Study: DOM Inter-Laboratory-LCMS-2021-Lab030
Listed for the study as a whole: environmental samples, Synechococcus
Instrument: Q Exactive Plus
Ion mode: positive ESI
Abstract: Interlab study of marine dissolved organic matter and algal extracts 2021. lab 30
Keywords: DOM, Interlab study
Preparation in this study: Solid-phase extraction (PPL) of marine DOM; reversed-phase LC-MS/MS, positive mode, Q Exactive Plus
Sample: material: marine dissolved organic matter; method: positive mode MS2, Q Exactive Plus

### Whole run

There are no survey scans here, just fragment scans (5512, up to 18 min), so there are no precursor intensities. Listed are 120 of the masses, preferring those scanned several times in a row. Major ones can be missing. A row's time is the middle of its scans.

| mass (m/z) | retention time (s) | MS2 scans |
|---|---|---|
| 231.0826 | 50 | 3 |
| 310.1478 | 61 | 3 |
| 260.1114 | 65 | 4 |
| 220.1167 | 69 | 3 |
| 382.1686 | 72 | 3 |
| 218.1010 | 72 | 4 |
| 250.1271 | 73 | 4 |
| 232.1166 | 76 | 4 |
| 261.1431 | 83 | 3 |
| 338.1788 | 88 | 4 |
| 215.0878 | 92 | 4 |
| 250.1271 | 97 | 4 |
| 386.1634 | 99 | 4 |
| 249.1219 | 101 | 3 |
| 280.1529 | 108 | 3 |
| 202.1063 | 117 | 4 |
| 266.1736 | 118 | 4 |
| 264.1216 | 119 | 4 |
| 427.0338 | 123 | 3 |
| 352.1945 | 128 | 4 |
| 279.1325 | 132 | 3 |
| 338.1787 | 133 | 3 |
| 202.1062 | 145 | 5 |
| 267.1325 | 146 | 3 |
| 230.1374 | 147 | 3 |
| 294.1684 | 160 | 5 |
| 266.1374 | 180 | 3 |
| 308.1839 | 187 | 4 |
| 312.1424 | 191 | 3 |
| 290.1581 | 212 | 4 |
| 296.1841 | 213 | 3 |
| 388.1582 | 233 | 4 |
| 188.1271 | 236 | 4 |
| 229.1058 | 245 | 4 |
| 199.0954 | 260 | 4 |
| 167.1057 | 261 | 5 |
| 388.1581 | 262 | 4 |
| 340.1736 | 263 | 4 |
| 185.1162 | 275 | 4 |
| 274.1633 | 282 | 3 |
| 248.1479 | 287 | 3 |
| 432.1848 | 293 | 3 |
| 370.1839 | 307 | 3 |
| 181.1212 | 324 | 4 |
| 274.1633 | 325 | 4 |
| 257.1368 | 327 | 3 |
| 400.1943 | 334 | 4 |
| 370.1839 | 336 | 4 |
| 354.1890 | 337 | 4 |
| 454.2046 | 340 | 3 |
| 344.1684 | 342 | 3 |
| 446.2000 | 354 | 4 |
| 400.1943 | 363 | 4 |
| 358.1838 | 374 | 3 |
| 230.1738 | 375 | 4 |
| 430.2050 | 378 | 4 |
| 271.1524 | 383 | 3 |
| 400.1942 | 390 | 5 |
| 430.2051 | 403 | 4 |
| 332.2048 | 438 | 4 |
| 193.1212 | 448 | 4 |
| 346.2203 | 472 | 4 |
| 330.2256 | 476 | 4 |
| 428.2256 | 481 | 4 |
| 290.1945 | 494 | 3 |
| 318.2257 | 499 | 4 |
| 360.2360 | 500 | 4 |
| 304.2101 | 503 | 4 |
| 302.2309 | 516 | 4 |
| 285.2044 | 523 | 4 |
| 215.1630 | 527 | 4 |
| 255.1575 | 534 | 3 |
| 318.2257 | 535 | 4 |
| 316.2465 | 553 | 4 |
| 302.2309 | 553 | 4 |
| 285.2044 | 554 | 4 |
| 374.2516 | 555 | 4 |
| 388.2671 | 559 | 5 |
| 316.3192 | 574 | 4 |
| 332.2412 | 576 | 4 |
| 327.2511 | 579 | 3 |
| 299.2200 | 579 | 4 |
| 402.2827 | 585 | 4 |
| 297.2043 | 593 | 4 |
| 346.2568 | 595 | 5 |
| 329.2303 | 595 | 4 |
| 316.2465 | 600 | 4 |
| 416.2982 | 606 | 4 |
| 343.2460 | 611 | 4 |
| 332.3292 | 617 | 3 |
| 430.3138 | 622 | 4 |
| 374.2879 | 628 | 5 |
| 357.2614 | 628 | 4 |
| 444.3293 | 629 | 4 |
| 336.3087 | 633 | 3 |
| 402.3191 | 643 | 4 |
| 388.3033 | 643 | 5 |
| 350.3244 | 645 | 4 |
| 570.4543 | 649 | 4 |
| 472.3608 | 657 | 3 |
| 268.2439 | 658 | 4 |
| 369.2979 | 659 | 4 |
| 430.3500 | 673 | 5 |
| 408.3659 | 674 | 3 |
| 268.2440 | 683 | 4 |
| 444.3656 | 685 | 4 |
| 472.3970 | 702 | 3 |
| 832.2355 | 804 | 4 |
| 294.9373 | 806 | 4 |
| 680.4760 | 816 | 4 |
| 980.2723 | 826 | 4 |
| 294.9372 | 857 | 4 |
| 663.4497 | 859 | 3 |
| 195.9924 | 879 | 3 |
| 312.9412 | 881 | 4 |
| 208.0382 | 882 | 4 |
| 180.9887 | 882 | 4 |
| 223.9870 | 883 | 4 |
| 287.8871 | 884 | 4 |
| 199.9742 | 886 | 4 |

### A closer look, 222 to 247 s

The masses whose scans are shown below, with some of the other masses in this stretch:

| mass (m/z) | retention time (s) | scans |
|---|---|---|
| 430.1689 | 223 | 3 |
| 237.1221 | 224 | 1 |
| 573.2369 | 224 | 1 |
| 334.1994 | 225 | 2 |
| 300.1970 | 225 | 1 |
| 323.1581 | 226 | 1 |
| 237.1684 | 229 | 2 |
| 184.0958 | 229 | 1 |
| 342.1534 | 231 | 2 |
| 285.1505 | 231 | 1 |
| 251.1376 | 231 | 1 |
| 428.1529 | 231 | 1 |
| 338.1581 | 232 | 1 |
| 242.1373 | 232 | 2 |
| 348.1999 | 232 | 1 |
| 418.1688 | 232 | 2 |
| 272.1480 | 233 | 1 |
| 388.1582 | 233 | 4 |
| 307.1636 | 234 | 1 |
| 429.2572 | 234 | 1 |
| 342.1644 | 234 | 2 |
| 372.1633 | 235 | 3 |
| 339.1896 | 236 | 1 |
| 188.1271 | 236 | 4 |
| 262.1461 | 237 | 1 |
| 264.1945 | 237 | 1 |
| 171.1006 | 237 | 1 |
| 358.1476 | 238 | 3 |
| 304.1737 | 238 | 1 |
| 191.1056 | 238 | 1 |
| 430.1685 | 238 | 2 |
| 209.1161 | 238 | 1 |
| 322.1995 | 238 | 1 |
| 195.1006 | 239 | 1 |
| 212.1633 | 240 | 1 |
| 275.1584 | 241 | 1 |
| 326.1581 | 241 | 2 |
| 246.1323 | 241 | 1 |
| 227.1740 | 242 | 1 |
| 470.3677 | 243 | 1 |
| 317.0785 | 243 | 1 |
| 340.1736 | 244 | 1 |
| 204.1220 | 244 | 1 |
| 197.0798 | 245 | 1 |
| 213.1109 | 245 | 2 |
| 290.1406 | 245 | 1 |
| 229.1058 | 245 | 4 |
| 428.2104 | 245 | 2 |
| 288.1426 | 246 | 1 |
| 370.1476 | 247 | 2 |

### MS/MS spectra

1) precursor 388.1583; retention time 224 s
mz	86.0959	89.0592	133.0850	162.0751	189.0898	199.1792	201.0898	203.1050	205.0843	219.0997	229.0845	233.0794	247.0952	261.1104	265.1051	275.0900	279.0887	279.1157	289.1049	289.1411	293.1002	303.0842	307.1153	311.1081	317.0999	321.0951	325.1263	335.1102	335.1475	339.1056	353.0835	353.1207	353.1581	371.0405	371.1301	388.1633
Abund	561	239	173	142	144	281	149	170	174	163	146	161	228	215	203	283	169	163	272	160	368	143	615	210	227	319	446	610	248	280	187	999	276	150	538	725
Composition C17H26NO9+; not identified further. Likely class: Prenol lipids.
Assigned peaks:
  89.0592 C4H9O2+
  133.0850 C6H13O3+
  162.0751 C6H12NO4+
  189.0898 C12H13O2+
  201.0898 C13H13O2+
  203.1050 C13H15O2+
  205.0843 C12H13O3+
  219.0997 C13H15O3+
  229.0845 C14H13O3+
  247.0952 C14H15O4+
  261.1104 C15H17O4+
  265.1051 C14H17O5+
  275.0900 C15H15O5+
  289.1049 C16H17O5+
  293.1002 C15H17O6+
  303.0842 C16H15O6+
  307.1153 C16H19O6+
  317.0999 C17H17O6+
  321.0951 C16H17O7+
  325.1263 C16H21O7+ (CH5NO2 lost)
  335.1102 C17H19O7+ (2 H2O + NH3 lost)
  339.1056 C16H19O8+
  353.1207 C17H21O8+ (H2O + NH3 lost)

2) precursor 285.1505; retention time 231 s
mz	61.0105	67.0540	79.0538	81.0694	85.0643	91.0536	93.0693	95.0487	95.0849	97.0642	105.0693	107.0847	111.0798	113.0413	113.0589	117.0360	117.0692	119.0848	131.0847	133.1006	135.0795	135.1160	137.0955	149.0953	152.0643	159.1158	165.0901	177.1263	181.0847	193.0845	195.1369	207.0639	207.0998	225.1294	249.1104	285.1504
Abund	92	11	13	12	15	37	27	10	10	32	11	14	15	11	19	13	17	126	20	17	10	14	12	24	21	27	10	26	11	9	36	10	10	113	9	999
Best ion formula, uncertain: C15H25O3S+.
Assigned peaks:
  61.0105 C2H5S+
  67.0540 C5H7+
  79.0538 C6H7+
  81.0694 C6H9+
  85.0643 C5H9O+
  91.0536 C7H7+
  93.0693 C7H9+
  95.0487 C6H7O+
  95.0849 C7H11+
  97.0642 C6H9O+
  105.0693 C8H9+
  107.0847 C8H11+
  111.0798 C7H11O+
  113.0413 C6H9S+
  113.0589 C6H9O2+
  117.0360 C5H9OS+
  117.0692 C9H9+
  119.0848 C9H11+
  131.0847 C10H11+
  133.1006 C10H13+
  135.0795 C9H11O+
  135.1160 C10H15+
  137.0955 C9H13O+
  149.0953 C10H13O+
  152.0643 C9H12S+•
  159.1158 C12H15+
  165.0901 C10H13O2+
  177.1263 C12H17O+
  181.0847 C10H13O3+
  193.0845 C11H13O3+
  195.1369 C12H19O2+ (C3H6OS lost)
  207.0998 C12H15O3+
  225.1294 C13H21OS+ (C2H4O2 lost)
  285.1504 C15H25O3S+ precursor

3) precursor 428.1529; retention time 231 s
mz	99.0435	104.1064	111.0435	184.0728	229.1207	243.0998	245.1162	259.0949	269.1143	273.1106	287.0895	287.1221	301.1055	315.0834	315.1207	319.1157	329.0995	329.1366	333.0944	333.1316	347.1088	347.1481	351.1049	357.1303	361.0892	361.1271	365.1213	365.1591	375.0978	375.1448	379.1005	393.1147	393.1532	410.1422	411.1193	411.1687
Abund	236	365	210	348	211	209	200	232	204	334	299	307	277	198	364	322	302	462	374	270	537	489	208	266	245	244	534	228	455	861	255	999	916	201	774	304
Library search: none. Formula: undetermined. Losses from the precursor: H2O to 410.1422. Low-mass fragments fit 111.0435 C6H7O2+, 104.1064 C5H14NO+, 99.0435 C5H7O2+. Possible markers: 104.1064 (choline).

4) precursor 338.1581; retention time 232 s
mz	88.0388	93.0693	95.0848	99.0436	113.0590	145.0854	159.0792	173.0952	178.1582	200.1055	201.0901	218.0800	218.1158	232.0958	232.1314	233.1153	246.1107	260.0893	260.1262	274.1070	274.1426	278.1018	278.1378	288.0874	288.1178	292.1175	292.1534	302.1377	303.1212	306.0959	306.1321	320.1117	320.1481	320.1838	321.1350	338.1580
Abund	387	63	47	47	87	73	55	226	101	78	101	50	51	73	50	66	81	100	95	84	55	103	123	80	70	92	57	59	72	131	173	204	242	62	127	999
Composition C17H24NO6+; not identified further.
Assigned peaks:
  88.0388 C3H6NO2+
  93.0693 C7H9+
  95.0848 C7H11+
  99.0436 C5H7O2+
  113.0590 C6H9O2+
  145.0854 C7H13O3+
  159.0792 C11H11O+
  173.0952 C12H13O+
  178.1582 C12H20N+
  200.1055 C13H14NO+
  201.0901 C13H13O2+
  218.0800 C12H12NO3+
  218.1158 C13H16NO2+
  232.0958 C13H14NO3+
  232.1314 C14H18NO2+
  233.1153 C14H17O3+
  246.1107 C14H16NO3+ (C3H8O3 lost)
  260.0893 C14H14NO4+
  260.1262 C15H18NO3+ (C2H6O3 lost)
  274.1426 C16H20NO3+ (CH2O2 + H2O lost)
  278.1378 C15H20NO4+ (C2H4O2 lost)
  292.1534 C16H22NO4+ (CH2O2 lost)
  302.1377 C17H20NO4+ (2 H2O lost)
  303.1212 C17H19O5+ (H2O + NH3 lost)
  306.1321 C16H20NO5+ (CH4O lost)
  320.1481 C17H22NO5+ (H2O lost)
  338.1580 C17H24NO6+ precursor

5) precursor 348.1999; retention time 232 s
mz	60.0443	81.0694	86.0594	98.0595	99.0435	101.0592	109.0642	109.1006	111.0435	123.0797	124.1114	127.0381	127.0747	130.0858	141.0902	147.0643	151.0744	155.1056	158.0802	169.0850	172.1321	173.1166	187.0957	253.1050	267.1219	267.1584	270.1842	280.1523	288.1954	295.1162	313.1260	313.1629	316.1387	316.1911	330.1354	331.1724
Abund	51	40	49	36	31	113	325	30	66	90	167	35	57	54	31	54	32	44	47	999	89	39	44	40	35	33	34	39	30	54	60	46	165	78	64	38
C16H30NO7+; most likely C16H26O7 as [M+NH4]+. No structure assigned.
Assigned peaks:
  81.0694 C6H9+
  101.0592 C5H9O2+
  109.0642 C7H9O+
  111.0435 C6H7O2+
  123.0797 C8H11O+
  127.0747 C7H11O2+
  147.0643 C6H11O4+
  155.1056 C9H15O2+
  158.0802 C7H12NO3+
  169.0850 C9H13O3+
  172.1321 C9H18NO2+
  187.0957 C9H15O4+
  253.1050 C13H17O5+
  313.1629 C16H25O6+ (H2O + NH3 lost)

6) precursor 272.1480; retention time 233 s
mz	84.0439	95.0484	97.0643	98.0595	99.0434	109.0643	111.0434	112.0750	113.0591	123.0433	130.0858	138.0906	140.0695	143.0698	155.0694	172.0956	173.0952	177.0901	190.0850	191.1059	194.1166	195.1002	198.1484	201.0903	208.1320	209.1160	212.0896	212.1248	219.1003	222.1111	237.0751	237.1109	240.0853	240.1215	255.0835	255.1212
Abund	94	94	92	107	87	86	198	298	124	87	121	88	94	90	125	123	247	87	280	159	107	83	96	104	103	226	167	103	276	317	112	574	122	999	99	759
Composition C13H22NO5+; not identified further.
Assigned peaks:
  95.0484 C6H7O+
  97.0643 C6H9O+
  99.0434 C5H7O2+
  109.0643 C7H9O+
  111.0434 C6H7O2+
  113.0591 C6H9O2+
  123.0433 C7H7O2+
  143.0698 C7H11O3+
  155.0694 C8H11O3+
  172.0956 C8H14NO3+
  173.0952 C12H13O+
  177.0901 C11H13O2+
  190.0850 C11H12NO2+
  191.1059 C12H15O2+
  194.1166 C11H16NO2+ (C2H6O3 lost)
  195.1002 C11H15O3+ (C2H7NO2 lost)
  198.1484 C11H20NO2+ (C2H2O3 lost)
  201.0903 C13H13O2+
  208.1320 C12H18NO2+ (CH2O2 + H2O lost)
  209.1160 C12H17O3+ (CH5NO2 lost)
  212.0896 C10H14NO4+ (C3H8O lost)
  219.1003 C13H15O3+ (2 H2O + NH3 lost)
  222.1111 C12H16NO3+
  237.1109 C13H17O4+ (H2O + NH3 lost)
  240.1215 C12H18NO4+ (CH4O lost)
  255.1212 C13H19O5+ (NH3 lost)

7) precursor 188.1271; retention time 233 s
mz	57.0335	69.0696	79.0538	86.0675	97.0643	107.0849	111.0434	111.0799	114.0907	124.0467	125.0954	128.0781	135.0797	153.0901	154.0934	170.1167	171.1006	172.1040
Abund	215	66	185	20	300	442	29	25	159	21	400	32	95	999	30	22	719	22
Composition C9H18NO3+; not identified further.
Assigned peaks:
  57.0335 C3H5O+
  69.0696 C5H9+
  79.0538 C6H7+
  97.0643 C6H9O+ (C3H9NO2 lost)
  107.0849 C8H11+
  125.0954 C8H13O+ (CH5NO2 lost)
  135.0797 C9H11O+ (2 H2O + NH3 lost)
  153.0901 C9H13O2+ (H2O + NH3 lost)
  171.1006 C9H15O3+ (NH3 lost)

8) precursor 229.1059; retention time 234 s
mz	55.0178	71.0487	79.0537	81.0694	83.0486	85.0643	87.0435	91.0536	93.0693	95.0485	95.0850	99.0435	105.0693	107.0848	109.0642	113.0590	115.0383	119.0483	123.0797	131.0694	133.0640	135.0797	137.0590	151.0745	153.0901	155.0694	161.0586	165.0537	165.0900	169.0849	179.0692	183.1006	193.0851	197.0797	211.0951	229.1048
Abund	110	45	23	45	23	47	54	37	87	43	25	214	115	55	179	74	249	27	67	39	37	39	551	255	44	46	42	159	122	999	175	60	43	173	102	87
C11H17O5+; most likely C11H16O5 as [M+H]+. No structure assigned.
Assigned peaks:
  55.0178 C3H3O+
  71.0487 C4H7O+
  81.0694 C6H9+
  85.0643 C5H9O+
  87.0435 C4H7O2+
  93.0693 C7H9+
  95.0485 C6H7O+
  99.0435 C5H7O2+
  105.0693 C8H9+
  107.0848 C8H11+
  109.0642 C7H9O+
  113.0590 C6H9O2+
  115.0383 C5H7O3+
  123.0797 C8H11O+
  137.0590 C8H9O2+ (C3H8O3 lost)
  151.0745 C9H11O2+ (C2H6O3 lost)
  153.0901 C9H13O2+ (C2H4O3 lost)
  155.0694 C8H11O3+ (C3H6O2 lost)
  161.0586 C10H9O2+
  165.0537 C9H9O3+
  165.0900 C10H13O2+ (CH2O2 + H2O lost)
  169.0849 C9H13O3+ (C2H4O2 lost)
  179.0692 C10H11O3+
  183.1006 C10H15O3+ (CH2O2 lost)
  193.0851 C11H13O3+ (2 H2O lost)
  197.0797 C10H13O4+ (CH4O lost)
  211.0951 C11H15O4+ (H2O lost)
  229.1048 C11H17O5+ precursor

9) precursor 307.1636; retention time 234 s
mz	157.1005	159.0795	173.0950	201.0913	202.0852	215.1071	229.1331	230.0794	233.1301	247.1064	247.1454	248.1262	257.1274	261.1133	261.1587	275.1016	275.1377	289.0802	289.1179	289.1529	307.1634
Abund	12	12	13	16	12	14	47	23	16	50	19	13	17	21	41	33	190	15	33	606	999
C16H23N2O4+; most likely C16H22N2O4 as [M+H]+. No structure assigned.
Assigned peaks:
  229.1331 C14H17N2O+ (C2H6O3 lost)
  247.1064 C13H15N2O3+ (C3H8O lost)
  261.1587 C15H21N2O2+ (CH2O2 lost)
  275.1377 C15H19N2O3+ (CH4O lost)
  289.1529 C16H21N2O3+ (H2O lost)
  307.1634 C16H23N2O4+ precursor

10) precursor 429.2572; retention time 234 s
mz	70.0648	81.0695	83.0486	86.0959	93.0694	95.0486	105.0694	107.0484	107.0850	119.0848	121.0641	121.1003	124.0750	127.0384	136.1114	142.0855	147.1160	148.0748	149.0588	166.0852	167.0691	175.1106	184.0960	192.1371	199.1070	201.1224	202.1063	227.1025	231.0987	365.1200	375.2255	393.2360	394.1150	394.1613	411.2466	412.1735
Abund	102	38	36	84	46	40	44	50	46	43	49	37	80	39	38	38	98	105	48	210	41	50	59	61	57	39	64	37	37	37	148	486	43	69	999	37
C21H37N2O7+; most likely C21H36N2O7 as [M+H]+. No structure assigned.
Assigned peaks:
  70.0648 C4H8N+
  86.0959 C5H12N+
  93.0694 C7H9+
  105.0694 C8H9+
  107.0484 C7H7O+
  107.0850 C8H11+
  119.0848 C9H11+
  121.0641 C8H9O+
  124.0750 C7H10NO+
  147.1160 C11H15+
  148.0748 C9H10NO+
  149.0588 C9H9O2+
  166.0852 C9H12NO2+
  167.0691 C9H11O3+
  175.1106 C12H15O+
  184.0960 C9H14NO3+
  192.1371 C12H18NO+
  199.1070 C9H15N2O3+
  202.1063 C9H16NO4+
  375.2255 C21H31N2O4+ (3 H2O lost)
  393.2360 C21H33N2O5+ (2 H2O lost)
  411.2466 C21H35N2O6+ (H2O lost)

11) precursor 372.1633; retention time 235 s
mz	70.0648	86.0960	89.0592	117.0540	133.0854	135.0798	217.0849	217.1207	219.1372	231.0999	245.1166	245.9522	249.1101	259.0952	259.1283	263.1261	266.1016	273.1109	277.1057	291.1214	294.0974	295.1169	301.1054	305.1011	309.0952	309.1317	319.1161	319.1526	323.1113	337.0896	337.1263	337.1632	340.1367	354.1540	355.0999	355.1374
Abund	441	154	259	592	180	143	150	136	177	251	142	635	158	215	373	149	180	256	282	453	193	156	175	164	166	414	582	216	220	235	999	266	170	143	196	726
Composition C17H26NO8+; not identified further.
Assigned peaks:
  89.0592 C4H9O2+
  117.0540 C5H9O3+
  133.0854 C6H13O3+
  135.0798 C9H11O+
  217.1207 C14H17O2+
  219.1372 C14H19O2+
  231.0999 C14H15O3+
  245.1166 C15H17O3+
  249.1101 C14H17O4+
  259.0952 C15H15O4+
  263.1261 C15H19O4+
  266.1016 C13H16NO5+
  273.1109 C16H17O4+
  277.1057 C15H17O5+
  291.1214 C16H19O5+
  301.1054 C17H17O5+
  305.1011 C16H17O6+
  309.0952 C15H17O7+
  309.1317 C16H21O6+ (CH5NO2 lost)
  319.1161 C17H19O6+ (2 H2O + NH3 lost)
  323.1113 C16H19O7+
  337.1263 C17H21O7+ (H2O + NH3 lost)
  340.1367 C16H22NO7+ (CH4O lost)
  355.1374 C17H23O8+ (NH3 lost)

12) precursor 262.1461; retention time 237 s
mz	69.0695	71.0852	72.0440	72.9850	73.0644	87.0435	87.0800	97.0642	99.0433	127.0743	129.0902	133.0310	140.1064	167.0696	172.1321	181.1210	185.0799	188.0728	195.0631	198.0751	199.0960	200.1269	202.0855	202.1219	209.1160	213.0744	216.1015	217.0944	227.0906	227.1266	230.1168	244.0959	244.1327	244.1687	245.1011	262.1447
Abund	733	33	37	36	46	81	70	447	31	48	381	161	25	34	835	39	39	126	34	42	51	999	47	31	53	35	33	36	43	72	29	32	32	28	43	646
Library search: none. Formula candidates: C12H24NO3S+ 0.74. Top candidate: [M+H]+ of C12H23NO3S. If C12H24NO3S+: fragment formulas: 200.1269 C10H18NO3+, 188.0728 C8H14NO2S+, 172.1321 C9H18NO2+, 133.0310 C5H9O2S+, 129.0902 C7H13O2+, 127.0743 C7H11O2+, 97.0642 C6H9O+, 87.0800 C5H11O+, 87.0435 C4H7O2+, 73.0644 C4H9O+, 69.0695 C5H9+.

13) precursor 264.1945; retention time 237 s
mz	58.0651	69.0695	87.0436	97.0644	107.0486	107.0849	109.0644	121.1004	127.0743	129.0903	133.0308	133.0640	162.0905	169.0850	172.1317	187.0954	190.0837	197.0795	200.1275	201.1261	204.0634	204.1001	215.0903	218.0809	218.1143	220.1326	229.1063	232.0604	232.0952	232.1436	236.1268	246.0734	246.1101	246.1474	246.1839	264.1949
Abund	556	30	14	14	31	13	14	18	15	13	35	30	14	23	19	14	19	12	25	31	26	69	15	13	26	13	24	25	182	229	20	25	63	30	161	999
C16H26NO2+; most likely C16H25NO2 as [M+H]+. No structure assigned.
Assigned peaks:
  58.0651 C3H8N+
  69.0695 C5H9+
  107.0486 C7H7O+
  133.0640 C9H9O+
  201.1261 C14H17O+
  232.1436 C15H20O2+•
  246.1839 C16H24NO+ (H2O lost)
  264.1949 C16H26NO2+ precursor

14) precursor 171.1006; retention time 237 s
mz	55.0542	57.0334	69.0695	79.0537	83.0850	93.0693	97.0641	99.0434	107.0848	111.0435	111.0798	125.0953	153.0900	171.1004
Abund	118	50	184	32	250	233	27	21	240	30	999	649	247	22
Composition C9H15O3+; not identified further.
Assigned peaks:
  55.0542 C4H7+
  57.0334 C3H5O+
  69.0695 C5H9+
  83.0850 C6H11+ (C3H4O3 lost)
  93.0693 C7H9+ (C2H6O3 lost)
  107.0848 C8H11+ (CH2O2 + H2O lost)
  111.0798 C7H11O+ (C2H4O2 lost)
  125.0953 C8H13O+ (CH2O2 lost)
  153.0900 C9H13O2+ (H2O lost)
  171.1004 C9H15O3+ precursor

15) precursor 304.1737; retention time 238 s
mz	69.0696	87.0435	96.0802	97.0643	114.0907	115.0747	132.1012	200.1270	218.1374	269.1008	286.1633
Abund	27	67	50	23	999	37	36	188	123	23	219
C14H26NO6+; most likely C14H25NO6 as [M+H]+. No structure assigned. Likely class: Fatty Acyls.
Assigned peaks:
  87.0435 C4H7O2+
  96.0802 C6H10N+
  114.0907 C6H12NO+
  200.1270 C10H18NO3+
  218.1374 C10H20NO4+ (C4H6O2 lost)
  286.1633 C14H24NO5+ (H2O lost)

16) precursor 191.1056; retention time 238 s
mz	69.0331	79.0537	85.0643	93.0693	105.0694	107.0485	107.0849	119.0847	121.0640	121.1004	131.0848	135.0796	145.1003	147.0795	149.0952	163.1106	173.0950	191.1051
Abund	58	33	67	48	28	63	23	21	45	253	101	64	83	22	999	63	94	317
Composition C12H15O2+; not identified further.
Assigned peaks:
  69.0331 C4H5O+
  85.0643 C5H9O+
  93.0693 C7H9+ (C5H6O2 lost)
  107.0485 C7H7O+ (C5H8O lost)
  121.0640 C8H9O+ (C4H6O lost)
  121.1004 C9H13+ (C3H2O2 lost)
  131.0848 C10H11+ (C2H4O2 lost)
  135.0796 C9H11O+ (C3H4O lost)
  145.1003 C11H13+ (CH2O2 lost)
  149.0952 C10H13O+ (C2H2O lost)
  163.1106 C11H15O+ (CO lost)
  173.0950 C12H13O+ (H2O lost)
  191.1051 C12H15O2+ precursor

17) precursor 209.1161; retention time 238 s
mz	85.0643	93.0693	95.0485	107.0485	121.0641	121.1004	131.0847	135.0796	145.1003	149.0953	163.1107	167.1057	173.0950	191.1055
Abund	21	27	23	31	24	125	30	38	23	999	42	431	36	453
Composition C12H17O3+; not identified further.
Assigned peaks:
  121.1004 C9H13+ (C3H4O3 lost)
  149.0953 C10H13O+ (C2H4O2 lost)
  163.1107 C11H15O+ (CH2O2 lost)
  167.1057 C10H15O2+ (C2H2O lost)
  191.1055 C12H15O2+ (H2O lost)

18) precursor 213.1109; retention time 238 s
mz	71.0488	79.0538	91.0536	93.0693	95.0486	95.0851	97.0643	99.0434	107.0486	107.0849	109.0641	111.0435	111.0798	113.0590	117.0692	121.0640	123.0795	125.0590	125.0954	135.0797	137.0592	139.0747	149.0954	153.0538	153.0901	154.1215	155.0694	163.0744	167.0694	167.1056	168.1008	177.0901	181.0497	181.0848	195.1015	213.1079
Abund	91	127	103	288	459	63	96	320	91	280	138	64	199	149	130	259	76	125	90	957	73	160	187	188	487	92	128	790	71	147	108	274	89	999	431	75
Composition C11H17O4+; not identified further.
Assigned peaks:
  71.0488 C4H7O+
  79.0538 C6H7+
  91.0536 C7H7+
  93.0693 C7H9+
  95.0486 C6H7O+
  95.0851 C7H11+
  97.0643 C6H9O+
  99.0434 C5H7O2+
  107.0486 C7H7O+
  107.0849 C8H11+
  109.0641 C7H9O+
  111.0435 C6H7O2+
  111.0798 C7H11O+
  113.0590 C6H9O2+
  117.0692 C9H9+
  121.0640 C8H9O+ (C3H8O3 lost)
  123.0795 C8H11O+ (C3H6O3 lost)
  125.0590 C7H9O2+ (C4H8O2 lost)
  125.0954 C8H13O+ (C3H4O3 lost)
  135.0797 C9H11O+ (C2H6O3 lost)
  137.0592 C8H9O2+ (C3H8O2 lost)
  139.0747 C8H11O2+ (C3H6O2 lost)
  149.0954 C10H13O+ (CH2O2 + H2O lost)
  153.0538 C8H9O3+ (C3H8O lost)
  153.0901 C9H13O2+ (C2H4O2 lost)
  155.0694 C8H11O3+ (C3H6O lost)
  163.0744 C10H11O2+
  167.0694 C9H11O3+ (C2H6O lost)
  167.1056 C10H15O2+ (CH2O2 lost)
  177.0901 C11H13O2+ (2 H2O lost)
  181.0848 C10H13O3+ (CH4O lost)

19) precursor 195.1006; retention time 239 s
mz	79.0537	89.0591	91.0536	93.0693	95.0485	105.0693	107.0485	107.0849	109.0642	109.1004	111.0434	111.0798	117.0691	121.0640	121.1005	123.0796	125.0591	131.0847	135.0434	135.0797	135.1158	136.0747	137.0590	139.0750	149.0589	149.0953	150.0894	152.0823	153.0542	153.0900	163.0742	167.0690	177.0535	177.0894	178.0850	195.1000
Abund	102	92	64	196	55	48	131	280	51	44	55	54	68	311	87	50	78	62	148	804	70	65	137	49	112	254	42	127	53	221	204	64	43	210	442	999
Composition C11H15O3+; not identified further. A better scan would help confirm this.
Assigned peaks:
  79.0537 C6H7+
  91.0536 C7H7+
  93.0693 C7H9+
  95.0485 C6H7O+
  105.0693 C8H9+ (C3H6O3 lost)
  107.0485 C7H7O+ (C4H8O2 lost)
  107.0849 C8H11+ (C3H4O3 lost)
  109.0642 C7H9O+ (C4H6O2 lost)
  109.1004 C8H13+ (C3H2O3 lost)
  111.0434 C6H7O2+ (C5H8O lost)
  111.0798 C7H11O+ (C4H4O2 lost)
  117.0691 C9H9+ (C2H6O3 lost)
  121.0640 C8H9O+ (C3H6O2 lost)
  121.1005 C9H13+ (C2H2O3 lost)
  123.0796 C8H11O+ (C3H4O2 lost)
  125.0591 C7H9O2+ (C4H6O lost)
  131.0847 C10H11+ (CH2O2 + H2O lost)
  135.0434 C8H7O2+ (C3H8O lost)
  135.0797 C9H11O+ (C2H4O2 lost)
  137.0590 C8H9O2+ (C3H6O lost)
  139.0750 C8H11O2+ (C3H4O lost)
  149.0589 C9H9O2+ (C2H6O lost)
  149.0953 C10H13O+ (CH2O2 lost)
  152.0823 C9H12O2+•
  153.0542 C8H9O3+ (C3H6 lost)
  153.0900 C9H13O2+ (C2H2O lost)
  163.0742 C10H11O2+ (CH4O lost)
  167.0690 C9H11O3+ (C2H4 lost)
  177.0894 C11H13O2+ (H2O lost)
  195.1000 C11H15O3+ precursor

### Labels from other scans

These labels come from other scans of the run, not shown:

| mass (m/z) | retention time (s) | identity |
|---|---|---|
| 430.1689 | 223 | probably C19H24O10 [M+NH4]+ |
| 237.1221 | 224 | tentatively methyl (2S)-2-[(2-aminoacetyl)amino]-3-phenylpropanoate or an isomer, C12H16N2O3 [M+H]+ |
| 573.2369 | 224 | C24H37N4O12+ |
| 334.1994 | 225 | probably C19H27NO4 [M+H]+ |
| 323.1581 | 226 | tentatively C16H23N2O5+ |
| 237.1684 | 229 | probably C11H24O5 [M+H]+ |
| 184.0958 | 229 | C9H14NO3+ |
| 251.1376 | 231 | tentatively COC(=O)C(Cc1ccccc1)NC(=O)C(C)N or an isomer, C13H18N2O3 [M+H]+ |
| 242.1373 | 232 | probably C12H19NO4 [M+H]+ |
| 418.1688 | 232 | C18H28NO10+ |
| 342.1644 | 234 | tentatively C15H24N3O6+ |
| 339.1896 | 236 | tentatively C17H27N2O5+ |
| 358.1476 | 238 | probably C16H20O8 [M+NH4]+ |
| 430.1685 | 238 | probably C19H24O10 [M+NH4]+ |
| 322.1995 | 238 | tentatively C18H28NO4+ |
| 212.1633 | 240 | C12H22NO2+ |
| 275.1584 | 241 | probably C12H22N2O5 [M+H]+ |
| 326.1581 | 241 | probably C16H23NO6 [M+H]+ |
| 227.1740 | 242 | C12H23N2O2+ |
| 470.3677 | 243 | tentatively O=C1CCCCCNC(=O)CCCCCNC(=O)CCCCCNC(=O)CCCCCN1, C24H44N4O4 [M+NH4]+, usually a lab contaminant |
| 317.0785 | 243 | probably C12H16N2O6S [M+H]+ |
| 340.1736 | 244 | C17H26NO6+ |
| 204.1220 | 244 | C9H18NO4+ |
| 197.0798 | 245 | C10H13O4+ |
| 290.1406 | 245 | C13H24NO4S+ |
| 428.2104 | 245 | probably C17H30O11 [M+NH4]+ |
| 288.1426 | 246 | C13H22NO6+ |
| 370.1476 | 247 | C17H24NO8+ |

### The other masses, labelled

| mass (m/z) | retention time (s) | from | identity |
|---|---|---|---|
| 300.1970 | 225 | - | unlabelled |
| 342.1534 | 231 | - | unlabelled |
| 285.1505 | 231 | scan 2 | tentatively C15H25O3S+ |
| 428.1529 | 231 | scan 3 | unlabelled |
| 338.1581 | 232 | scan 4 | C17H24NO6+ |
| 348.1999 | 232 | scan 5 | probably C16H26O7 [M+NH4]+ |
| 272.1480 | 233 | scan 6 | C13H22NO5+ |
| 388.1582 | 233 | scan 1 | C17H26NO9+ |
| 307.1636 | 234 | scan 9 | probably C16H22N2O4 [M+H]+ |
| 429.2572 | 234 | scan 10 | probably C21H36N2O7 [M+H]+ |
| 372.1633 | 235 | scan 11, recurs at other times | C17H26NO8+ (perhaps background, or a peak's tail) |
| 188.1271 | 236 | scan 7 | C9H18NO3+ |
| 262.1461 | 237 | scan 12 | unlabelled |
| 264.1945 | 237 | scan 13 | probably C16H25NO2 [M+H]+ |
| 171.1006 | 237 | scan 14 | C9H15O3+ |
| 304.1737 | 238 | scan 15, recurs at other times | probably C14H25NO6 [M+H]+ (perhaps background, or a peak's tail) |
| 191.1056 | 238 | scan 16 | C12H15O2+ |
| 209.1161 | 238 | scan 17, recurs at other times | C12H17O3+ (perhaps background, or a peak's tail) |
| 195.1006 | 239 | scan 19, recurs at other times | probably C11H15O3+ (perhaps background, or a peak's tail) |
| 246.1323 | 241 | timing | probably [M+NH4]+ of the molecule that gives 229.1058 (C11H16O5) |
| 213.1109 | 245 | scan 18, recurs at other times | C11H17O4+ (perhaps background, or a peak's tail) |
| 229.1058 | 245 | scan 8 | probably C11H16O5 [M+H]+ |

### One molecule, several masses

- At 245 s, 2 masses probably come from one molecule, C11H16O5: 229.1058 [M+H]+ and 246.1323 [M+NH4]+.